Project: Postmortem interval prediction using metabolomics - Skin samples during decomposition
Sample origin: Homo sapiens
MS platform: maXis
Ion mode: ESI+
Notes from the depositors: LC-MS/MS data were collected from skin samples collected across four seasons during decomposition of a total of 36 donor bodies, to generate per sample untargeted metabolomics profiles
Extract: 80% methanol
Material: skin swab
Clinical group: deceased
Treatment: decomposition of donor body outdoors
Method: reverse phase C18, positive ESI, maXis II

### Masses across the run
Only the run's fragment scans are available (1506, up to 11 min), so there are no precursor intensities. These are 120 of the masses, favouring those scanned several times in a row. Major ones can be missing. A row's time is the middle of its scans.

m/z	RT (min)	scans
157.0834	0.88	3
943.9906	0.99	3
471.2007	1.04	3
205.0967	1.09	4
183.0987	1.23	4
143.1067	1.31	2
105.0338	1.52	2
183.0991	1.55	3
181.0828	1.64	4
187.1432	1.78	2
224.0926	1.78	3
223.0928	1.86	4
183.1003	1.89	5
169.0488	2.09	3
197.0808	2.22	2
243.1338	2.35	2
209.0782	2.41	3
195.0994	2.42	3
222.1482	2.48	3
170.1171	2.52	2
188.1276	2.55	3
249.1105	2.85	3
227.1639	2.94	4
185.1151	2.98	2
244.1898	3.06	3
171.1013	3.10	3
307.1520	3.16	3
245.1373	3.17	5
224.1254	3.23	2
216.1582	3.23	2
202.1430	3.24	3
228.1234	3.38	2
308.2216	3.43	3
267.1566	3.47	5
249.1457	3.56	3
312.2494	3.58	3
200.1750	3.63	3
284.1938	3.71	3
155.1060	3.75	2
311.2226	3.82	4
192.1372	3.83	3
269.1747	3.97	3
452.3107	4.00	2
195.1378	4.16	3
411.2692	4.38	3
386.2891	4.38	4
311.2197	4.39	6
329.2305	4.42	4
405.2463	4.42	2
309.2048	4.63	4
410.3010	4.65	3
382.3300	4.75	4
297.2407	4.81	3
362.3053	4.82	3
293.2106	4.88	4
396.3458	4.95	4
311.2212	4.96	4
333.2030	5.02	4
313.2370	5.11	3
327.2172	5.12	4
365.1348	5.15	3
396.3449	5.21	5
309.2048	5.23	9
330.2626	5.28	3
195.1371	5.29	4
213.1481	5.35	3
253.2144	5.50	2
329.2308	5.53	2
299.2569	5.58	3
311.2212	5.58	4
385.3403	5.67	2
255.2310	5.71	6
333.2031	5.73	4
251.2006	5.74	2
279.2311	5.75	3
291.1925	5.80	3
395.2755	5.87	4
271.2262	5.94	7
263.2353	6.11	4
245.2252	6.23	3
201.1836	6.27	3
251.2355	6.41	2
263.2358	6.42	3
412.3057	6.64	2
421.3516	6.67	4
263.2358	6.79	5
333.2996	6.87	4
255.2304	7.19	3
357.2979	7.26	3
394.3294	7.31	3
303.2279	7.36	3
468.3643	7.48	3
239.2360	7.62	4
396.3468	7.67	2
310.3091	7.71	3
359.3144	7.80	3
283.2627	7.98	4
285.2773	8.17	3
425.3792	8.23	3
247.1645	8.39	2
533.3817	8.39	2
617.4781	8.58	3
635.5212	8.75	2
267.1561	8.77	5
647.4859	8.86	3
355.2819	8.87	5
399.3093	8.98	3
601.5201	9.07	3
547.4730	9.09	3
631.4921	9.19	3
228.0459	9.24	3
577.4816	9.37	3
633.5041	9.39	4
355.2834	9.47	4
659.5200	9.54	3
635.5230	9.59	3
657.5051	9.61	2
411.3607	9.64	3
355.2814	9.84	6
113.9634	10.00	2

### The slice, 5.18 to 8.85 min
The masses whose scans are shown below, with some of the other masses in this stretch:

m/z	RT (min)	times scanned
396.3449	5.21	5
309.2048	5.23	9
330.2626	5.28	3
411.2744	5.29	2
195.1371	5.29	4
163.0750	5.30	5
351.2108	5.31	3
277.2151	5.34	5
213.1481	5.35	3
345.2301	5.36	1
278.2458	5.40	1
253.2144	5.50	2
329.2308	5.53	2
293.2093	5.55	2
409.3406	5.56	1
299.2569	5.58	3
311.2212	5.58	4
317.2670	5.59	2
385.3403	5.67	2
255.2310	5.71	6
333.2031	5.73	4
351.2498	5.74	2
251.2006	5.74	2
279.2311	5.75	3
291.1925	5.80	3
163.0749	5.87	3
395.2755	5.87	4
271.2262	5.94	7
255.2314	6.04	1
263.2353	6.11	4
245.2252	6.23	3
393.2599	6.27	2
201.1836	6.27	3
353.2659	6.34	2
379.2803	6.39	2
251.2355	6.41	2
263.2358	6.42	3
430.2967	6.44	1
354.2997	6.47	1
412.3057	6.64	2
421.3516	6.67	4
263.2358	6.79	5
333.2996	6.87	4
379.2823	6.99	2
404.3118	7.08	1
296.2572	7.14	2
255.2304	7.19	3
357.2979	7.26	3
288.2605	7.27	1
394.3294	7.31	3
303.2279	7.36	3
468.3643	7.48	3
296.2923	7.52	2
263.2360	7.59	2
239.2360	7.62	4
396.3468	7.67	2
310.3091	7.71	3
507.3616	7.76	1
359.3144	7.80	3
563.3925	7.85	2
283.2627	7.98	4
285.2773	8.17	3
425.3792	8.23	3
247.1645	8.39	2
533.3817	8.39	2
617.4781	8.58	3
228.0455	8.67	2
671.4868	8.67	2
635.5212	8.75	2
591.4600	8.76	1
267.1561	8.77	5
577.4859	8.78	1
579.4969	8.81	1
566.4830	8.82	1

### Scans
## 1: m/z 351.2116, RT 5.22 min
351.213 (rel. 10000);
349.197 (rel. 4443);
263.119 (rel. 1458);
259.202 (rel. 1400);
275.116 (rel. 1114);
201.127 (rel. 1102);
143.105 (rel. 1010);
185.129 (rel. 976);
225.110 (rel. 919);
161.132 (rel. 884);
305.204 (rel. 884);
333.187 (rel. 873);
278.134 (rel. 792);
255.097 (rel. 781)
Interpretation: Tentative composition C20H31O5+. A better scan would help confirm this.

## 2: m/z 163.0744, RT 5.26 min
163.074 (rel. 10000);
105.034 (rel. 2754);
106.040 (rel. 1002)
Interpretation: Ion formula C10H11O2+; adduct and structure open. A better scan would help confirm this.
Chance of each structure for C10H10O2 [M+H]+: Benzoylacetone, CC(=O)CC(=O)c1ccccc1 0.45 | Allyl benzoate, C=CCOC(=O)c1ccccc1 0.12 | something else 0.43
Peak formulas, by exact mass: 105.034 C7H5O+ loss of C3H6O | 163.074 C10H11O2+ (precursor)

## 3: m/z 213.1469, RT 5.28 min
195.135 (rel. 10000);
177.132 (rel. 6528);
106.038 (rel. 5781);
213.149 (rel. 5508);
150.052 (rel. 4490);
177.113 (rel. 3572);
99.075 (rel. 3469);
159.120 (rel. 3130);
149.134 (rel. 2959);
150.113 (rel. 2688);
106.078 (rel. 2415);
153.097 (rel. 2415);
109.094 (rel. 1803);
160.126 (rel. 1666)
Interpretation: Ion formula C12H21O3+; adduct and structure open. A better scan would help confirm this. Much of the strong signal is not assigned to this ion.

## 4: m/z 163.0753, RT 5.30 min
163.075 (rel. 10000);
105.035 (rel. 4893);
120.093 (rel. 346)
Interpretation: Ion formula C10H11O2+; adduct and structure open. A better scan would help confirm this.
Chance of each structure: Allyl benzoate, C=CCOC(=O)c1ccccc1 as [M+H]+ 0.34 | Benzoylacetone, CC(=O)CC(=O)c1ccccc1 as [M+H]+ 0.10 | 3-hydroxypropyl benzoate, O=C(OCCCO)c1ccccc1 as [M+H-H2O]+ 0.05 | something else 0.51
Peak formulas, by exact mass: 105.035 C7H5O+ loss of C3H6O | 163.075 C10H11O2+ (precursor)

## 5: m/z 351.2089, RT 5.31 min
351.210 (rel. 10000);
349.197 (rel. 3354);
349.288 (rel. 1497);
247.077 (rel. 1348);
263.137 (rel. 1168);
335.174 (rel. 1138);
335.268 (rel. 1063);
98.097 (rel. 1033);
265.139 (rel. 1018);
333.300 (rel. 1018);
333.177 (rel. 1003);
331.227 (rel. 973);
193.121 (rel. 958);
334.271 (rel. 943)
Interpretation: Tentative composition C18H32NaO5+. This ion alone may not settle the call.

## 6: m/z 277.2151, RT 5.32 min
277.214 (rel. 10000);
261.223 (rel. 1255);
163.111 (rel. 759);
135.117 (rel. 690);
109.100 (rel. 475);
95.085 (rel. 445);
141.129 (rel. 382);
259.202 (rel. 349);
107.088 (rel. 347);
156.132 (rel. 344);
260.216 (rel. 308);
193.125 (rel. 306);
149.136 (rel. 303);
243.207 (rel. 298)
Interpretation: Ion formula C18H29O2+; adduct and structure open.

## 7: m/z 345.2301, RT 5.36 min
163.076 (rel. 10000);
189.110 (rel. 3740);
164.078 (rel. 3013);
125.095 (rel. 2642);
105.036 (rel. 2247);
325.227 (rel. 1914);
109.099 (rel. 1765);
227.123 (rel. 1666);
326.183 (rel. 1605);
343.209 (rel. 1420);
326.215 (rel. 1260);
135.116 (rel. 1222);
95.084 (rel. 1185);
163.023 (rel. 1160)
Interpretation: Neutral losses: HF to 325.227.

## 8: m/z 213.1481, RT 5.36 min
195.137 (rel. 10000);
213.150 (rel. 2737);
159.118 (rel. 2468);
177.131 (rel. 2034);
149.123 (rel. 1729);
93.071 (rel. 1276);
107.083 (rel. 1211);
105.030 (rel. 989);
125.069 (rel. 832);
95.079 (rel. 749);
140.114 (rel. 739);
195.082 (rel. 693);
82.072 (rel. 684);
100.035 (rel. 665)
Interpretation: Ion C12H21O3+, likely [M+H]+ of C12H20O3; structure open.
Peak formulas, by exact mass: 93.071 C7H9+ loss of C5H12O3 | 159.118 C12H15+ loss of 3 H2O | 195.137 C12H19O2+ loss of H2O | 213.150 C12H21O3+ (precursor)

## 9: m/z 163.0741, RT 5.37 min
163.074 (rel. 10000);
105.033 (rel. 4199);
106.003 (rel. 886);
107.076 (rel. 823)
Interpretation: Ion C10H11O2+, likely [M+H]+ of C10H10O2; structure open.
Chance of each structure for C10H10O2 [M+H]+: Allyl benzoate, C=CCOC(=O)c1ccccc1 0.35 | Benzoylacetone, CC(=O)CC(=O)c1ccccc1 0.06 | cyclopropyl benzoate, O=C(OC1CC1)c1ccccc1 0.05 | something else 0.54
Peak formulas, by exact mass: 105.033 C7H5O+ loss of C3H6O | 163.074 C10H11O2+ (precursor)

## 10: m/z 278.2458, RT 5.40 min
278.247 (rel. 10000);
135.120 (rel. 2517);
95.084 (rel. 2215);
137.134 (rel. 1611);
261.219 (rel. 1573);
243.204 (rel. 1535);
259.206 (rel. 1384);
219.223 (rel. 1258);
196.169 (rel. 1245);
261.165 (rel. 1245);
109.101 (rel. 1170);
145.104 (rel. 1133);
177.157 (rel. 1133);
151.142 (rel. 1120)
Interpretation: Ion formula C18H32NO+; adduct and structure open. A better scan would help confirm this.

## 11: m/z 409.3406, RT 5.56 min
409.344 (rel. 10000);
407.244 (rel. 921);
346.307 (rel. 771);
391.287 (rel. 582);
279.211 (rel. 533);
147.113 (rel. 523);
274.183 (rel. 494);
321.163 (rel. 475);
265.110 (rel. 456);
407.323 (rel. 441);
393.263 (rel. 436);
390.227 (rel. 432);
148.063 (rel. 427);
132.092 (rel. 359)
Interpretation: Tentative composition C24H45N2O3+. A better scan would help confirm this.

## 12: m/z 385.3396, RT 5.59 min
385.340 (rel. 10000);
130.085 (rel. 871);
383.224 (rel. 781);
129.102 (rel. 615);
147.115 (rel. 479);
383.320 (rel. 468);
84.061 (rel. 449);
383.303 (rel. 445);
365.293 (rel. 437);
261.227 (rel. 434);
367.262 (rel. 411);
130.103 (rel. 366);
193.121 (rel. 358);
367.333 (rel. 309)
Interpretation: Neutral losses: H2O to 367.333.

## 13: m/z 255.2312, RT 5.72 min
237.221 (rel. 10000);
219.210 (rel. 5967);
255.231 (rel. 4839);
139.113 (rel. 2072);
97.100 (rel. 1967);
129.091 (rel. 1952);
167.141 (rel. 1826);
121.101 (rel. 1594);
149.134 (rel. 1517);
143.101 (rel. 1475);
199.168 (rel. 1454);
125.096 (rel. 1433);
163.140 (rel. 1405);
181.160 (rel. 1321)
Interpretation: Ion formula C16H31O2+; adduct and structure open.
Chance of each structure for C16H30O2 [M+H]+: 5-hexadecanolide, CCCCCCCCCCCC1CCCC(=O)O1 0.14 | something else 0.86
Peak formulas, by exact mass: 97.100 C7H13+ loss of C9H18O2 | 121.101 C9H13+ | 125.096 C8H13O+ loss of C8H18O | 129.091 C7H13O2+ loss of C9H18 | 139.113 C9H15O+ loss of C7H16O | 167.141 C11H19O+ loss of C5H12O | 181.160 C12H21O+ loss of C4H10O | 199.168 C12H23O2+ loss of C4H8 | 219.210 C16H27+ loss of 2 H2O | 237.221 C16H29O+ loss of H2O | 255.231 C16H31O2+ (precursor)

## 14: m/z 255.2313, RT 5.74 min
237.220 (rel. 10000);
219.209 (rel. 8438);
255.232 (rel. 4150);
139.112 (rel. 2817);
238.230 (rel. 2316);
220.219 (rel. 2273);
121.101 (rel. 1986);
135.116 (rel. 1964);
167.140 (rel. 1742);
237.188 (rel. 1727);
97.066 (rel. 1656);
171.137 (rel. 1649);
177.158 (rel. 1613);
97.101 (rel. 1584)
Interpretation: Ion formula C16H31O2+; adduct and structure open.
Peak formulas, by exact mass: 97.066 C6H9O+ loss of C10H22O | 97.101 C7H13+ loss of C9H18O2 | 121.101 C9H13+ | 135.116 C10H15+ | 139.112 C9H15O+ loss of C7H16O | 171.137 C10H19O2+ loss of C6H12 | 219.209 C16H27+ loss of 2 H2O | 237.220 C16H29O+ loss of H2O | 255.232 C16H31O2+ (precursor)

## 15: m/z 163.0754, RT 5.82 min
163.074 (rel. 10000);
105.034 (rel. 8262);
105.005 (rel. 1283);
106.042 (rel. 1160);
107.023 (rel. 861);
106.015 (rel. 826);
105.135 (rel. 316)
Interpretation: Ion formula C10H11O2+; adduct and structure open.
Chance of each structure: Allyl benzoate, C=CCOC(=O)c1ccccc1 as [M+H]+ 0.38 | Benzoylacetone, CC(=O)CC(=O)c1ccccc1 as [M+H]+ 0.11 | 3-hydroxypropyl benzoate, O=C(OCCCO)c1ccccc1 as [M+H-H2O]+ 0.06 | something else 0.45
Peak formulas, by exact mass: 105.034 C7H5O+ loss of C3H6O | 163.074 C10H11O2+ (precursor)

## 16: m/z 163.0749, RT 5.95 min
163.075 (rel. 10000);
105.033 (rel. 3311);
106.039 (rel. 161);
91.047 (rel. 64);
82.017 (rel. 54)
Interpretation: Ion formula C10H11O2+; adduct and structure open. Possibly formed in the source.
Peak formulas, by exact mass: 105.033 C7H5O+ loss of C3H6O | 163.075 C10H11O2+ (precursor)

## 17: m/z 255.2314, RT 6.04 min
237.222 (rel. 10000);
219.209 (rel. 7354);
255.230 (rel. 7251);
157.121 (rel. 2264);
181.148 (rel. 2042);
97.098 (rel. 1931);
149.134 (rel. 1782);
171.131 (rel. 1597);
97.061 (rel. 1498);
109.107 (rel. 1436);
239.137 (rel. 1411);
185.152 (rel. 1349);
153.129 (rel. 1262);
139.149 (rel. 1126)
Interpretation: Ion formula C16H31O2+; adduct and structure open.
Peak formulas, by exact mass: 139.149 C10H19+ loss of C6H12O2 | 153.129 C10H17O+ loss of C6H14O | 157.121 C9H17O2+ loss of C7H14 | 185.152 C11H21O2+ loss of C5H10 | 219.209 C16H27+ loss of 2 H2O | 237.222 C16H29O+ loss of H2O | 255.230 C16H31O2+ (precursor)

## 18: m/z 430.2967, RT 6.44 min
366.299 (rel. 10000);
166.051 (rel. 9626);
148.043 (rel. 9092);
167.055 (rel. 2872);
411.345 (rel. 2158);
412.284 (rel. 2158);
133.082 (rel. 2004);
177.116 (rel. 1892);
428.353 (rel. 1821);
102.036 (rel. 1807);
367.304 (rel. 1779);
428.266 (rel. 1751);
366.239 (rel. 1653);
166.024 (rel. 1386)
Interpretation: Neutral losses: H2O to 412.284.

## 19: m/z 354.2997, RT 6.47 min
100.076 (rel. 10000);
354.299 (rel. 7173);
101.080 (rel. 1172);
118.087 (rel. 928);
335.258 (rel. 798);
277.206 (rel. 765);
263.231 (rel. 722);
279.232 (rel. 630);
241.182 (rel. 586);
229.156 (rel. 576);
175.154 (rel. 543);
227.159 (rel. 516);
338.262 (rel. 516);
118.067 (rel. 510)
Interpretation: Ion C21H40NO3+, likely [M+H]+ of C21H39NO3; structure open.
Peak formulas, by exact mass: 100.076 C5H10NO+ | 118.067 C8H8N+ | 118.087 C5H12NO2+ | 241.182 C14H25O3+ loss of C7H15N | 279.232 C18H31O2+ loss of C3H9NO | 354.299 C21H40NO3+ (precursor)

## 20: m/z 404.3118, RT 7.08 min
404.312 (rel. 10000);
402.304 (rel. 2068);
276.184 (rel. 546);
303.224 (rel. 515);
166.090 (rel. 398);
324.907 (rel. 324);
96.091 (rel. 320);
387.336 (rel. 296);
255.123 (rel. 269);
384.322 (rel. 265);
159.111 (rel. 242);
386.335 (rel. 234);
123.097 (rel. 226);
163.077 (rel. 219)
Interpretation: Ion formula C23H43NNaO3+; adduct and structure open. This ion alone may not settle the call.

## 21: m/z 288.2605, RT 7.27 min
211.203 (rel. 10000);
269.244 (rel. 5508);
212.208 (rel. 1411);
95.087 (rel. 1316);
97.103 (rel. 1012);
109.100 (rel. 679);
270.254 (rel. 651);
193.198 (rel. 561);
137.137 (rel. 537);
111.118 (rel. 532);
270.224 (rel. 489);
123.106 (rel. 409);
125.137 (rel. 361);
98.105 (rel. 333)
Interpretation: Ranked ion formulas (unconfirmed): C15H34N3O2+ 0.28.

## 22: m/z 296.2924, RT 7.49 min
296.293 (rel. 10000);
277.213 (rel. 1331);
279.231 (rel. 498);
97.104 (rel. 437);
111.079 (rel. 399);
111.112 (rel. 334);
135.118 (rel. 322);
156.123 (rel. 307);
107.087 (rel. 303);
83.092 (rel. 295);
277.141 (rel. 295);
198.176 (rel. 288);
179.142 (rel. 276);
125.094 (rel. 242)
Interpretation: Not annotated.

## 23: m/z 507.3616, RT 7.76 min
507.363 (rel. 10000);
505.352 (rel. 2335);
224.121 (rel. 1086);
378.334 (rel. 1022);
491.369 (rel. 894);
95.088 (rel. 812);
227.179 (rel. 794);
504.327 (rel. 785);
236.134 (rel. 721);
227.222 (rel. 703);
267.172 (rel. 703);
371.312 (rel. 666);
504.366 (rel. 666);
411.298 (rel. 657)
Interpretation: Ranked ion formulas (unconfirmed): C25H51N2O8+ 0.15.

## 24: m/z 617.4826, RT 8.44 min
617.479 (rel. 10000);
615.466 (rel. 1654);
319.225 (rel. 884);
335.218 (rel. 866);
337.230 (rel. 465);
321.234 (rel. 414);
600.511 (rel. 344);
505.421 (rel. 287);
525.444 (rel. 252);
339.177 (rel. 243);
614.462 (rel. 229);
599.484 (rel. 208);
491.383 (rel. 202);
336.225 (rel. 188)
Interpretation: Tentative composition C38H65O6+. A better scan would help confirm this.

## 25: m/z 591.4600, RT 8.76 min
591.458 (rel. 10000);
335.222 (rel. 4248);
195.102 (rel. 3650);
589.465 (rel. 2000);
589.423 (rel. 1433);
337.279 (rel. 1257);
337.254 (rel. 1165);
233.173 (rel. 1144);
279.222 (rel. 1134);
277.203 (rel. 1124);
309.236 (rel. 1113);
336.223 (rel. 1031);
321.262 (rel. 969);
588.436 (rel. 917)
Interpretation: Tentative composition C36H63O6+.

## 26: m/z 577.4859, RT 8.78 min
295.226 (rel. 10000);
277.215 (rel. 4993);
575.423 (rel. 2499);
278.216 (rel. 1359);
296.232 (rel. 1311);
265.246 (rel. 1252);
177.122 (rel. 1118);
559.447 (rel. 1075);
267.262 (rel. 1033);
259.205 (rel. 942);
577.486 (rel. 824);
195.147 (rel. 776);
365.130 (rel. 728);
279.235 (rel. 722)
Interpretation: Tentative composition C36H65O5+. A better scan would help confirm this.
Peak formulas, by exact mass: 259.205 C18H27O+ | 277.215 C18H29O2+ | 279.235 C18H31O2+ | 295.226 C18H31O3+ | 577.486 C36H65O5+ (precursor)

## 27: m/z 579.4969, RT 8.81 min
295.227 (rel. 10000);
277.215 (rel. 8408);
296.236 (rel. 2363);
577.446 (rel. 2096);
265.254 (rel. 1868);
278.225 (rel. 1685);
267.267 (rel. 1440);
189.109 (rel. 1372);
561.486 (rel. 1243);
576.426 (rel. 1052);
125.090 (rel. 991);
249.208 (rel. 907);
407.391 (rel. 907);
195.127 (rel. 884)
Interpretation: Tentative composition C36H67O5+.
Peak formulas, by exact mass: 249.208 C13H29O4+ | 265.254 C18H33O+ | 267.267 C18H35O+ | 277.215 C18H29O2+ | 295.227 C18H31O3+ | 407.391 C27H51O2+ loss of C9H16O3 | 561.486 C36H65O4+ loss of H2O

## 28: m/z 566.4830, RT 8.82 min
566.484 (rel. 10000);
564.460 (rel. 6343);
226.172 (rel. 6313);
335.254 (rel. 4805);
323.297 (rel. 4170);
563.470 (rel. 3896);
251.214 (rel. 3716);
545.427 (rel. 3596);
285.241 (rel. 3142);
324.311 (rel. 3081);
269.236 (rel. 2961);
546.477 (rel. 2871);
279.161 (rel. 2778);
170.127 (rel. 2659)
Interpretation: Neutral losses: HF to 546.477.

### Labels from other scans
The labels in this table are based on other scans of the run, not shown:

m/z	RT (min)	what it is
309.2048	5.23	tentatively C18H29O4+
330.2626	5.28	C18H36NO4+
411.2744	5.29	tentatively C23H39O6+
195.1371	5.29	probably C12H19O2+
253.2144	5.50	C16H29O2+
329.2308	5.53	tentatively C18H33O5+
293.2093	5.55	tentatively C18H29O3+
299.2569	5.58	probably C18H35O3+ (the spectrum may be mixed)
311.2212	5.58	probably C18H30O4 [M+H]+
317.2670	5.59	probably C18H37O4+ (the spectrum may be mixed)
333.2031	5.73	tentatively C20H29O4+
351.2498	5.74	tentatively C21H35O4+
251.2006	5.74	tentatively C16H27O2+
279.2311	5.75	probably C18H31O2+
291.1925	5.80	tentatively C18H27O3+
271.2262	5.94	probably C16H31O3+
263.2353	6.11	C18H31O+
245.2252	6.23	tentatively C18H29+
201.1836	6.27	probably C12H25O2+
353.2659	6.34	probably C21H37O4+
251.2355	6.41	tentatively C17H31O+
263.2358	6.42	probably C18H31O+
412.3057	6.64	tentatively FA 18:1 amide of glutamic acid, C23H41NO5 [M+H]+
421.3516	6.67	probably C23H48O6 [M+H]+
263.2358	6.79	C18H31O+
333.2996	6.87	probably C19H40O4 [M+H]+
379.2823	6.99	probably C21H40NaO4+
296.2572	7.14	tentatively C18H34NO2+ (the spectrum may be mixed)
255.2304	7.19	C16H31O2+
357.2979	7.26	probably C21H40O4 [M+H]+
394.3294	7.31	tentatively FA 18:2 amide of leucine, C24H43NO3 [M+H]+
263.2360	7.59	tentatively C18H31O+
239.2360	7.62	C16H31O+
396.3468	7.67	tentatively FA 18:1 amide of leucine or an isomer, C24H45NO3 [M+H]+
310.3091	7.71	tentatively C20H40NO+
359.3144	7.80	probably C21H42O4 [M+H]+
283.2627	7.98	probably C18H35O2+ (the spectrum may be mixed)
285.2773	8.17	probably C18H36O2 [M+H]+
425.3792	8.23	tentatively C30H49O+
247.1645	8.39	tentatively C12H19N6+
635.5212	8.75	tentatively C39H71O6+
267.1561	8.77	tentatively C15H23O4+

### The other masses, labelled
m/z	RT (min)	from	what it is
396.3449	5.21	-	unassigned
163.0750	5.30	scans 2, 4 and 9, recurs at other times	probably C10H10O2 [M+H]+ (perhaps background, or a peak's tail)
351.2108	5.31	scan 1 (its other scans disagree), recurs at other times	tentatively C20H31O5+ (perhaps background, or a peak's tail)
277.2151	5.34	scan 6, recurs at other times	probably C18H29O2+ (perhaps background, or a peak's tail)
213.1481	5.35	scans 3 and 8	probably C12H20O3 [M+H]+
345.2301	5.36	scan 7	unassigned
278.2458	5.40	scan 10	probably C18H32NO+
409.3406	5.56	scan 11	tentatively C24H45N2O3+
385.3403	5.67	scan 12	unassigned
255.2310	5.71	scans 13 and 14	C16H31O2+
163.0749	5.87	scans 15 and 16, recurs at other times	C10H11O2+ (perhaps background, or a peak's tail)
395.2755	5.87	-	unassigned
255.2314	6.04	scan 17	C16H31O2+
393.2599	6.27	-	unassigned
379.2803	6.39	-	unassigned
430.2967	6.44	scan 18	unassigned
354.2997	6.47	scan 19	probably C21H39NO3 [M+H]+
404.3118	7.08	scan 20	probably C23H43NNaO3+
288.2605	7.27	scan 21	unassigned
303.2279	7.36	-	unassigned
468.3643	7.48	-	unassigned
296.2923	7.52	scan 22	unassigned
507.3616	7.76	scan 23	unassigned
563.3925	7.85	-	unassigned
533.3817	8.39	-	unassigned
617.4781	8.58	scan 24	tentatively C38H65O6+
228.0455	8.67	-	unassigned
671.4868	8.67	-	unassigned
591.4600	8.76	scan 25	tentatively C36H63O6+
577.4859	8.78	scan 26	tentatively C36H65O5+
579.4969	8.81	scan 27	tentatively C36H67O5+
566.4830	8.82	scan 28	unassigned